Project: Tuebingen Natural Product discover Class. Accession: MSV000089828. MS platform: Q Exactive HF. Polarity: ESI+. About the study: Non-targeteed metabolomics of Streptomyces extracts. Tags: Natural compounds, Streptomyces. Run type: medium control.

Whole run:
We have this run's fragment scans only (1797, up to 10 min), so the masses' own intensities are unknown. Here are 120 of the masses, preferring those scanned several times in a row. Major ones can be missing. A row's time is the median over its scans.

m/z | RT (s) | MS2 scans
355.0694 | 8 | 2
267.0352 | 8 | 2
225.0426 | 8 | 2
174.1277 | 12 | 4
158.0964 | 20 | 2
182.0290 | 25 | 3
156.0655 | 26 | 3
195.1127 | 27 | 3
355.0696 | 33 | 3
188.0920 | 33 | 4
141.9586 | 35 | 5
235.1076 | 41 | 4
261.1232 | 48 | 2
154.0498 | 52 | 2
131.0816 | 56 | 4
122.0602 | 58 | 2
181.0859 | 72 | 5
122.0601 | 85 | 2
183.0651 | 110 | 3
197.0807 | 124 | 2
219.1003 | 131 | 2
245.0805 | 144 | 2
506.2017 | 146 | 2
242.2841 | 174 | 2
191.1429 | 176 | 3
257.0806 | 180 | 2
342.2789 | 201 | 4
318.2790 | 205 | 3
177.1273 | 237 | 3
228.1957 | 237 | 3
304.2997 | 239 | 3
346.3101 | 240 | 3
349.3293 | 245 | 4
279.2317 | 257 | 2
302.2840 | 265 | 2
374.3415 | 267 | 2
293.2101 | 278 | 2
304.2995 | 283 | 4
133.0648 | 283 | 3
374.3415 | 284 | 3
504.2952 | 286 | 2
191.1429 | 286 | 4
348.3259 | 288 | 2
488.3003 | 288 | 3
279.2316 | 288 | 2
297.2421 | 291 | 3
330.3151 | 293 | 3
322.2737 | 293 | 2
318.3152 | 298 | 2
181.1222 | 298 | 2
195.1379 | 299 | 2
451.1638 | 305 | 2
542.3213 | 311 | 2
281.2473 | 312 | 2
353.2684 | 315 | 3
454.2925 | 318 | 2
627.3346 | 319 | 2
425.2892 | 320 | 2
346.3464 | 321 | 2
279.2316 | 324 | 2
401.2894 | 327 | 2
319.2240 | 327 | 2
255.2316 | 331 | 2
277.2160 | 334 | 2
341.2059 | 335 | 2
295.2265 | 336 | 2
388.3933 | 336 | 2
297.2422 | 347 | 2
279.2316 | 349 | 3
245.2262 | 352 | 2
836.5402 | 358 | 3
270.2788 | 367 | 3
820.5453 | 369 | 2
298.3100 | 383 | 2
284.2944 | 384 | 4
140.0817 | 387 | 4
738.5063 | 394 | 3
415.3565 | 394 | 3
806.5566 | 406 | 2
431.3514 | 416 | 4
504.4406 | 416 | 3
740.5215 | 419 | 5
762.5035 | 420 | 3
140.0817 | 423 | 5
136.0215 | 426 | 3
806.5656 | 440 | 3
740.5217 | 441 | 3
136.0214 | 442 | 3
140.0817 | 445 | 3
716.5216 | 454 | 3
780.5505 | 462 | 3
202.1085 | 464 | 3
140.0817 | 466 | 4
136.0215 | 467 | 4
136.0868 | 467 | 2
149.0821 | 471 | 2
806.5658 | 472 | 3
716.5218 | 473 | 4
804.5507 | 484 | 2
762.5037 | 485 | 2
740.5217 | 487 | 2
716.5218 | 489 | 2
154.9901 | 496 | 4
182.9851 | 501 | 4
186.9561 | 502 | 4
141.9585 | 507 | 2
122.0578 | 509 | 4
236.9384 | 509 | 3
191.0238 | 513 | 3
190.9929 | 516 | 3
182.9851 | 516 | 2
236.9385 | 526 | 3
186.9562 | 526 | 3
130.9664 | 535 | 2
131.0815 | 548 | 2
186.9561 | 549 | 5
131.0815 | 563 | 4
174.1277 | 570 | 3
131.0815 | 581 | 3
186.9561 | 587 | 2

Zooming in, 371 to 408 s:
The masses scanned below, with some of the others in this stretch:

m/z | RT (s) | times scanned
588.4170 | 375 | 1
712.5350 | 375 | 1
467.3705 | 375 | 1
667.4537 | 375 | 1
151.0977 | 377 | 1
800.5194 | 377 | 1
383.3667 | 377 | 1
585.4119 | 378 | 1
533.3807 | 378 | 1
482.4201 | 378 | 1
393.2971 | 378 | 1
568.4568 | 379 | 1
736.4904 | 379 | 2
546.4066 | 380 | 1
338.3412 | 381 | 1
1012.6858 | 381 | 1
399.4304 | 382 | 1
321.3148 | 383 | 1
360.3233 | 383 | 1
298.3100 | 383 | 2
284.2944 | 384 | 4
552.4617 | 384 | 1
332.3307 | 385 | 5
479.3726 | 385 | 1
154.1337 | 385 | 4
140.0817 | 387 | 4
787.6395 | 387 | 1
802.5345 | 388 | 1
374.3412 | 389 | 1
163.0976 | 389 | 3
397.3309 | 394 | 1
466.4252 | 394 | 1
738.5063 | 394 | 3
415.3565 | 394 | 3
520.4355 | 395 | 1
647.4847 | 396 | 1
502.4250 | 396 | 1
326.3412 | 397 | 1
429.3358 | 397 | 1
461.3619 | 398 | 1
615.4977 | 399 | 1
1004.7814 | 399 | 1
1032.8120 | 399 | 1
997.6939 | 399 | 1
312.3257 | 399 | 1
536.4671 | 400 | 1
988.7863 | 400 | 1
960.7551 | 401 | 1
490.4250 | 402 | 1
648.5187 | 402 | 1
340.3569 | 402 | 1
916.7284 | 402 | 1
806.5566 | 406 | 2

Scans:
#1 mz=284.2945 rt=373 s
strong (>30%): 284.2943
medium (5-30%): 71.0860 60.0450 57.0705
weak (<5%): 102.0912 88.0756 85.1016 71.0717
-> Likely formula C18H37NO ([M+H]+, ion C18H38NO+).
Peak assignments: 284.2943 precursor; 102.0912 C5H12NO+; 88.0756 C4H10NO+; 85.1016 C6H13+; 71.0860 C5H11+; 60.0450 C2H6NO+; 57.0705 C4H9+
Structure candidates for C18H37NO [M+H]+, most likely first: N-hexadecylacetamide, CCCCCCCCCCCCCCCCNC(C)=O 0.28; none of these 0.72

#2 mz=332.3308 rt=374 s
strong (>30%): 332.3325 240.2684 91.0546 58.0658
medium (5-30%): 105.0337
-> Benzyl-dimethyl-tetradecylammonium, CCCCCCCCCCCCCC[N+](C)(C)Cc1ccccc1 or a close isomer (C23H42N, [M]+). Class: Benzene and substituted derivatives.
Peak assignments: 332.3325 precursor; 240.2684 C16H34N+ (loss of C7H8); 91.0546 C7H7+; 58.0658 C3H8N+

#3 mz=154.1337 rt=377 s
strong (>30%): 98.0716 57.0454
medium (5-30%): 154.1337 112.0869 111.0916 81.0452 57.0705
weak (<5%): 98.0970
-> Likely formula C8H15N3 ([M+H]+, ion C8H16N3+).
Peak assignments: 154.1337 precursor; 112.0869 C5H10N3+ (loss of C3H6); 111.0916 C6H11N2+ (loss of C2H5N); 98.0716 C4H8N3+ (loss of C4H8); 81.0452 C4H5N2+ (loss of C4H11N); 57.0705 C4H9+ (loss of C4H7N3); 57.0454 C2H5N2+ (loss of C6H11N)

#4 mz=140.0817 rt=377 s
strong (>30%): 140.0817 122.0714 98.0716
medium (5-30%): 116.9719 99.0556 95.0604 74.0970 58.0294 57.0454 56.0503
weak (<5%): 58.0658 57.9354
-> Likely formula C6H9N3O ([M+H]+, ion C6H10N3O+). Class: Organonitrogen compounds.
Peak assignments: 140.0817 precursor; 122.0714 C6H8N3+ (loss of H2O); 99.0556 C4H7N2O+ (loss of C2H3N); 98.0716 C4H8N3+ (loss of C2H2O); 95.0604 C5H7N2+ (loss of CH3NO); 58.0658 C3H8N+ (loss of C3H2N2O); 58.0294 C2H4NO+ (loss of C4H6N2); 57.0454 C2H5N2+ (loss of C4H5NO); 56.0503 C3H6N+ (loss of C3H4N2O)
Structure candidates for C6H9N3O [M+H]+, most likely first: N-(1-methylpyrazol-4-yl)acetamide, CC(=O)Nc1cnn(C)c1 0.05; N-(2-methyl-1H-imidazol-5-yl)acetamide, CC(=O)Nc1cnc(C)[nH]1 0.05; none of these 0.90

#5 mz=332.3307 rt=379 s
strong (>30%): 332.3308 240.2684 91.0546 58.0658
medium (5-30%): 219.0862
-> Benzyl-dimethyl-tetradecylammonium, CCCCCCCCCCCCCC[N+](C)(C)Cc1ccccc1 or a close isomer (C23H42N, [M]+). Class: Benzene and substituted derivatives.
Peak assignments: 332.3308 precursor; 240.2684 C16H34N+ (loss of C7H8); 91.0546 C7H7+; 58.0658 C3H8N+

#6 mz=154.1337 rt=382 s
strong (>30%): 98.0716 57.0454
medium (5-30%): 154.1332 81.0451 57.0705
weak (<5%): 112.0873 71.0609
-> Likely formula C8H15N3 ([M+H]+, ion C8H16N3+).
Peak assignments: 154.1332 precursor; 112.0873 C5H10N3+ (loss of C3H6); 98.0716 C4H8N3+ (loss of C4H8); 81.0451 C4H5N2+ (loss of C4H11N); 57.0705 C4H9+ (loss of C4H7N3); 57.0454 C2H5N2+ (loss of C6H11N)

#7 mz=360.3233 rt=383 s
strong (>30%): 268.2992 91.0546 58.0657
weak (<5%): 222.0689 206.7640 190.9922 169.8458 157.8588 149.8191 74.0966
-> A weak lead: FA 22:1 amide, C22H43NO, [M+Na]+. Another ion of the same compound would help confirm this.
Peak assignments: 91.0546 C7H7+; 74.0966 C4H12N+; 58.0657 C3H8N+

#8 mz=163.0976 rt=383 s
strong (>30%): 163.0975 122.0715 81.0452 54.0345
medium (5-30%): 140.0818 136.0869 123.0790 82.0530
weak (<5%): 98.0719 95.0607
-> Ion formula C8H11N4+; adduct and structure open.
Peak assignments: 163.0975 precursor; 136.0869 C7H10N3+ (loss of HCN); 122.0715 C6H8N3+ (loss of C2H3N); 95.0607 C5H7N2+ (loss of C3H4N2); 81.0452 C4H5N2+ (loss of C4H6N2); 54.0345 C3H4N+

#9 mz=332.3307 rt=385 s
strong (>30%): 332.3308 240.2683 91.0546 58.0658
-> Benzyl-dimethyl-tetradecylammonium, CCCCCCCCCCCCCC[N+](C)(C)Cc1ccccc1 or a close isomer (C23H42N, [M]+).
Peak assignments: 332.3308 precursor; 240.2683 C16H34N+ (loss of C7H8); 91.0546 C7H7+; 58.0658 C3H8N+

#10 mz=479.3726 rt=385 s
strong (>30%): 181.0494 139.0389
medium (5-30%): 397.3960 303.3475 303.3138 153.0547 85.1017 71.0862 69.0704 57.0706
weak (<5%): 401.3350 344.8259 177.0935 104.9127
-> Tentative composition C29H51O5+.
Peak assignments: 181.0494 C9H9O4+; 153.0547 C8H9O3+; 139.0389 C7H7O3+; 85.1017 C6H13+; 71.0862 C5H11+; 69.0704 C5H9+; 57.0706 C4H9+

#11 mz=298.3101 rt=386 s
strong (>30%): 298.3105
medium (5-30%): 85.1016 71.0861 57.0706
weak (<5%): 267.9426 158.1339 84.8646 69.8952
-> Ion formula C19H40NO+; adduct and structure open.
Peak assignments: 298.3105 precursor; 85.1016 C6H13+; 71.0861 C5H11+; 57.0706 C4H9+

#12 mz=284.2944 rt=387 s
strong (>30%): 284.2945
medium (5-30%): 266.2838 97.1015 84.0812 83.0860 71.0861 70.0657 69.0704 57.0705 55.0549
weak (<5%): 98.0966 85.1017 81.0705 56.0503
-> Likely formula C18H37NO ([M+H]+, ion C18H38NO+).
Peak assignments: 284.2945 precursor; 266.2838 C18H36N+ (loss of H2O); 98.0966 C6H12N+; 97.1015 C7H13+; 85.1017 C6H13+; 84.0812 C5H10N+; 83.0860 C6H11+; 81.0705 C6H9+; 71.0861 C5H11+; 70.0657 C4H8N+; 69.0704 C5H9+; 57.0705 C4H9+; 56.0503 C3H6N+; 55.0549 C4H7+
Structure candidates for C18H37NO [M+H]+, most likely first: N-octadecylidenehydroxylamine, CCCCCCCCCCCCCCCCCC=NO 0.18; none of these 0.82

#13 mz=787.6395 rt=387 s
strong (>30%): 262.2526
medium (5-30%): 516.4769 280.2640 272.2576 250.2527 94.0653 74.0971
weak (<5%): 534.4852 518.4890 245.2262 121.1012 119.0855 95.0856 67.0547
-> Likely formula C44H83NO9 ([M+NH4]+, ion C44H87N2O9+).
Peak assignments: 280.2640 C18H34NO+; 262.2526 C18H32N+; 250.2527 C17H32N+; 119.0855 C9H11+; 94.0653 C6H8N+; 74.0971 C4H12N+

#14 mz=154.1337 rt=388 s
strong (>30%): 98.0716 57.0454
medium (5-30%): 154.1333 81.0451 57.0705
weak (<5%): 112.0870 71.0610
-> Likely formula C8H15N3 ([M+H]+, ion C8H16N3+).
Peak assignments: 154.1333 precursor; 98.0716 C4H8N3+ (loss of C4H8); 81.0451 C4H5N2+ (loss of C4H11N); 71.0610 C3H7N2+ (loss of C5H9N); 57.0705 C4H9+ (loss of C4H7N3); 57.0454 C2H5N2+ (loss of C6H11N)

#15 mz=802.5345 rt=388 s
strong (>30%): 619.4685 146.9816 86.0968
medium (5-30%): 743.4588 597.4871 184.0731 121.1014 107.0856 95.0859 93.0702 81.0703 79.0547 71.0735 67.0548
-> Lipid PC 36:5 (C44H78NO8P, [M+Na]+); chains and positions are not fixed.
Peak assignments: 619.4685 C32H69NaO7P+; 146.9816 C2H5NaO4P+; 121.1014 C9H13+; 107.0856 C8H11+; 95.0859 C7H11+; 93.0702 C7H9+; 86.0968 C5H12N+; 81.0703 C6H9+; 79.0547 C6H7+; 67.0548 C5H7+

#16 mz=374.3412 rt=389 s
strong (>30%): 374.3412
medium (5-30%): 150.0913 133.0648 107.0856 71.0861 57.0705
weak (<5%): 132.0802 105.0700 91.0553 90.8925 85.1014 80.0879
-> Likely formula C25H43NO ([M+H]+, ion C25H44NO+). Class: Benzene and substituted derivatives.
Peak assignments: 374.3412 precursor; 150.0913 C9H12NO+; 133.0648 C9H9O+; 132.0802 C9H10N+; 107.0856 C8H11+; 105.0700 C8H9+; 91.0553 C7H7+; 85.1014 C6H13+; 71.0861 C5H11+; 57.0705 C4H9+
Structure candidates for C25H43NO [M+H]+, most likely first: N-hexadecyl-2,4-dimethylbenzamide, CCCCCCCCCCCCCCCCNC(=O)c1ccc(C)cc1C 0.13; CCCCCCCCCCCCCCCCNC(=O)c1cc(C)cc(C)c1 (in silico) 0.04; CCCCCCCCCCCCCCCCNC(=O)c1cccc(C)c1C (in silico) 0.04; none of these 0.79

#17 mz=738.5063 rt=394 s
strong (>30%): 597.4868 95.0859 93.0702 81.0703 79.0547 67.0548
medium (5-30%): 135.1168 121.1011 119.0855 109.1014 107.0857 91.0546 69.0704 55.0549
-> Fragments are those of a phosphatidylethanolamine. Mass fits PE 36:5, C41H72NO8P, as [M+H]+.
Peak assignments: 135.1168 C10H15+; 121.1011 C9H13+; 119.0855 C9H11+; 109.1014 C8H13+; 107.0857 C8H11+; 95.0859 C7H11+; 93.0702 C7H9+; 91.0546 C7H7+; 81.0703 C6H9+; 79.0547 C6H7+; 69.0704 C5H9+; 67.0548 C5H7+; 55.0549 C4H7+

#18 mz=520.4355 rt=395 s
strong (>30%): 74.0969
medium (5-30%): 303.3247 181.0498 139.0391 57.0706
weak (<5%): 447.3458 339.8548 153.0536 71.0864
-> Tentative composition C32H58NO4+.
Peak assignments: 181.0498 C9H9O4+; 139.0391 C7H7O3+; 74.0969 C4H12N+; 57.0706 C4H9+

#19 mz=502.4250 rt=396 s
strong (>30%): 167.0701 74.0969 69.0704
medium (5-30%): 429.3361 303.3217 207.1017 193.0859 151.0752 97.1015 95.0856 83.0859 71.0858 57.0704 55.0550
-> Tentative composition C32H56NO3+.
Peak assignments: 429.3361 C28H45O3+ (loss of C4H11N); 207.1017 C12H15O3+; 193.0859 C11H13O3+; 167.0701 C9H11O3+; 151.0752 C9H11O2+; 97.1015 C7H13+; 95.0856 C7H11+; 83.0859 C6H11+; 74.0969 C4H12N+; 71.0858 C5H11+; 69.0704 C5H9+; 57.0704 C4H9+; 55.0550 C4H7+

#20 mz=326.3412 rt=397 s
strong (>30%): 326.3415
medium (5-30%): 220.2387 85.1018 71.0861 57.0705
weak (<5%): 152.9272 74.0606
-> Likely formula C21H43NO ([M+H]+, ion C21H44NO+).
Peak assignments: 326.3415 precursor; 85.1018 C6H13+; 74.0606 C3H8NO+; 71.0861 C5H11+; 57.0705 C4H9+
Structure candidates for C21H43NO [M+H]+, most likely first: N-icosylformamide, CCCCCCCCCCCCCCCCCCCCNC=O 0.19; none of these 0.81

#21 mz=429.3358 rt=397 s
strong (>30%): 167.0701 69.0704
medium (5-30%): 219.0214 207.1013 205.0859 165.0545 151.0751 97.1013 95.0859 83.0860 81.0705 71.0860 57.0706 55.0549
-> Ion formula C28H45O3+; adduct and structure open. Class: Prenol lipids.
Peak assignments: 207.1013 C12H15O3+; 205.0859 C12H13O3+; 167.0701 C9H11O3+; 165.0545 C9H9O3+; 151.0751 C9H11O2+; 97.1013 C7H13+; 95.0859 C7H11+; 83.0860 C6H11+; 81.0705 C6H9+; 71.0860 C5H11+; 69.0704 C5H9+; 57.0706 C4H9+; 55.0549 C4H7+

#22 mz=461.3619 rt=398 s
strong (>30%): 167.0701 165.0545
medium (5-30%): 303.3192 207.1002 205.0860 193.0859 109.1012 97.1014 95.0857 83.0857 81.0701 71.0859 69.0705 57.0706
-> Tentative composition C29H49O4+.
Peak assignments: 205.0860 C12H13O3+; 193.0859 C11H13O3+; 167.0701 C9H11O3+; 165.0545 C9H9O3+; 109.1012 C8H13+; 97.1014 C7H13+; 95.0857 C7H11+; 83.0857 C6H11+; 81.0701 C6H9+; 71.0859 C5H11+; 69.0705 C5H9+; 57.0706 C4H9+

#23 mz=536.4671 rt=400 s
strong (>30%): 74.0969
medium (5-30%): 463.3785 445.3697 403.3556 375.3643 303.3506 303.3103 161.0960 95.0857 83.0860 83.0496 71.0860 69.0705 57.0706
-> Ranked ion formulas (unconfirmed): C33H62NO4+ 0.74. Assuming C33H62NO4+: assigned product ions: 463.3785 C29H51O4+, 161.0960 C11H13O+, 95.0857 C7H11+, 83.0860 C6H11+, 83.0496 C5H7O+, 74.0969 C4H12N+, 71.0860 C5H11+, 69.0705 C5H9+, 57.0706 C4H9+.

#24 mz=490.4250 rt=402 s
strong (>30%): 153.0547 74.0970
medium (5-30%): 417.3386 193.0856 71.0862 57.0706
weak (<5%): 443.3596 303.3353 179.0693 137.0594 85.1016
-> Tentative composition C31H56NO3+.
Peak assignments: 193.0856 C11H13O3+; 153.0547 C8H9O3+; 137.0594 C8H9O2+; 74.0970 C4H12N+; 71.0862 C5H11+; 57.0706 C4H9+

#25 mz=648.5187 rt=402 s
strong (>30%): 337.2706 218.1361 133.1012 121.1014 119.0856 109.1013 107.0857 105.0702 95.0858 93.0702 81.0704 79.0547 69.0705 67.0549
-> Tentative composition C39H70NO6+.
Peak assignments: 133.1012 C10H13+; 121.1014 C9H13+; 119.0856 C9H11+; 109.1013 C8H13+; 107.0857 C8H11+; 105.0702 C8H9+; 95.0858 C7H11+; 93.0702 C7H9+; 81.0704 C6H9+; 79.0547 C6H7+; 69.0705 C5H9+; 67.0549 C5H7+

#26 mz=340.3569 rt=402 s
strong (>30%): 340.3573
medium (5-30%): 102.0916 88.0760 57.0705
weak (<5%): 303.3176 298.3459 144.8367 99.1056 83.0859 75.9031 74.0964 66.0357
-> Likely formula C22H45NO ([M+H]+, ion C22H46NO+).
Peak assignments: 340.3573 precursor; 102.0916 C5H12NO+; 88.0760 C4H10NO+; 83.0859 C6H11+; 74.0964 C4H12N+; 57.0705 C4H9+
Structure candidates for C22H45NO [M+H]+, most likely first: Docosanamide, CCCCCCCCCCCCCCCCCCCCCC(N)=O 0.10; 4-octadecylmorpholine, CCCCCCCCCCCCCCCCCCN1CCOCC1 0.07; none of these 0.83

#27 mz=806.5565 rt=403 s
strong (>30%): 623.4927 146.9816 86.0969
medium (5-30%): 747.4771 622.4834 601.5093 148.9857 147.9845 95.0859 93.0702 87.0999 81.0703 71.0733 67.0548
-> Fragments with one fitting formula: 95.0859 C7H11+, 93.0702 C7H9+, 86.0969 C5H12N+, 81.0703 C6H9+, 67.0548 C5H7+.

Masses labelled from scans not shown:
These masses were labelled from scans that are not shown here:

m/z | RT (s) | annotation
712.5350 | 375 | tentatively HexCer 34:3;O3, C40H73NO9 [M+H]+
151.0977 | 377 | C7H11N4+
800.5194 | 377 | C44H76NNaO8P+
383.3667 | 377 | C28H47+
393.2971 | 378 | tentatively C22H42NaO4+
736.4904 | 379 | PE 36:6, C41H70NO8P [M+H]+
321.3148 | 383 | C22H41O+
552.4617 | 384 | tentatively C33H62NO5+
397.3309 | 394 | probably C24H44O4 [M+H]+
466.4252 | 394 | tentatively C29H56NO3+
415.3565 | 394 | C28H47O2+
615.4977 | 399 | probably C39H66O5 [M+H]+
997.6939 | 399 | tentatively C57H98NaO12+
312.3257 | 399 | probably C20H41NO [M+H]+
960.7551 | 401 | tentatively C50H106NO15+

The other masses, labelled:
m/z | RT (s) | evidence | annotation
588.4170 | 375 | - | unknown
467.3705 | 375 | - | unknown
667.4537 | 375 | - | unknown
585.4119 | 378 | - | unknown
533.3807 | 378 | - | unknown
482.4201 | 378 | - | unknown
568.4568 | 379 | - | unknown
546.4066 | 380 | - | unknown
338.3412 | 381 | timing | probably [M+H]+ of the molecule that gives 360.3233 (tentatively FA 22:1 amide), usually a lab contaminant
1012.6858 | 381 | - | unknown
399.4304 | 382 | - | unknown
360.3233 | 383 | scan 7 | tentatively FA 22:1 amide, C22H43NO [M+Na]+, usually a lab contaminant
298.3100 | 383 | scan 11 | C19H40NO+
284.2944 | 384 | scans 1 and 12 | probably C18H37NO [M+H]+
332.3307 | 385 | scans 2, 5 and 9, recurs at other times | Benzyl-dimethyl-tetradecylammonium or an isomer, C23H42N [M]+, usually a lab contaminant (perhaps background, or a peak's tail)
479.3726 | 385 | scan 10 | tentatively C29H51O5+
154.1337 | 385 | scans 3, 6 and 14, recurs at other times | probably C8H15N3 [M+H]+ (perhaps background, or a peak's tail)
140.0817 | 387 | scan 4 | probably C6H9N3O [M+H]+
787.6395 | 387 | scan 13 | probably C44H83NO9 [M+NH4]+
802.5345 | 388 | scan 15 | PC 36:5, C44H78NO8P [M+Na]+
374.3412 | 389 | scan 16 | probably C25H43NO [M+H]+
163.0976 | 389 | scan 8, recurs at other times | C8H11N4+ (perhaps background, or a peak's tail)
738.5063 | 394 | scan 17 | PE 36:5, C41H72NO8P [M+H]+
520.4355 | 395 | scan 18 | tentatively C32H58NO4+
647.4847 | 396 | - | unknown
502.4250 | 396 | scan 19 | tentatively C32H56NO3+
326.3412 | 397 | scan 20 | probably C21H43NO [M+H]+
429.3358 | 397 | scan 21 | C28H45O3+
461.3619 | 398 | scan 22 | tentatively C29H49O4+
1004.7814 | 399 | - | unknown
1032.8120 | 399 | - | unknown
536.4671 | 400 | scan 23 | unknown
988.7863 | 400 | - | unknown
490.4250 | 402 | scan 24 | tentatively C31H56NO3+
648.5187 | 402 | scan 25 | tentatively C39H70NO6+
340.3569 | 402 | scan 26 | probably C22H45NO [M+H]+
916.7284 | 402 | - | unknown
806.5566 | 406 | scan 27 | unknown

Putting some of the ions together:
- At 383 s, 2 masses probably come from one molecule, tentatively FA 22:1 amide (C22H43NO), usually a lab contaminant: 360.3233 [M+Na]+ and 338.3412 [M+H]+.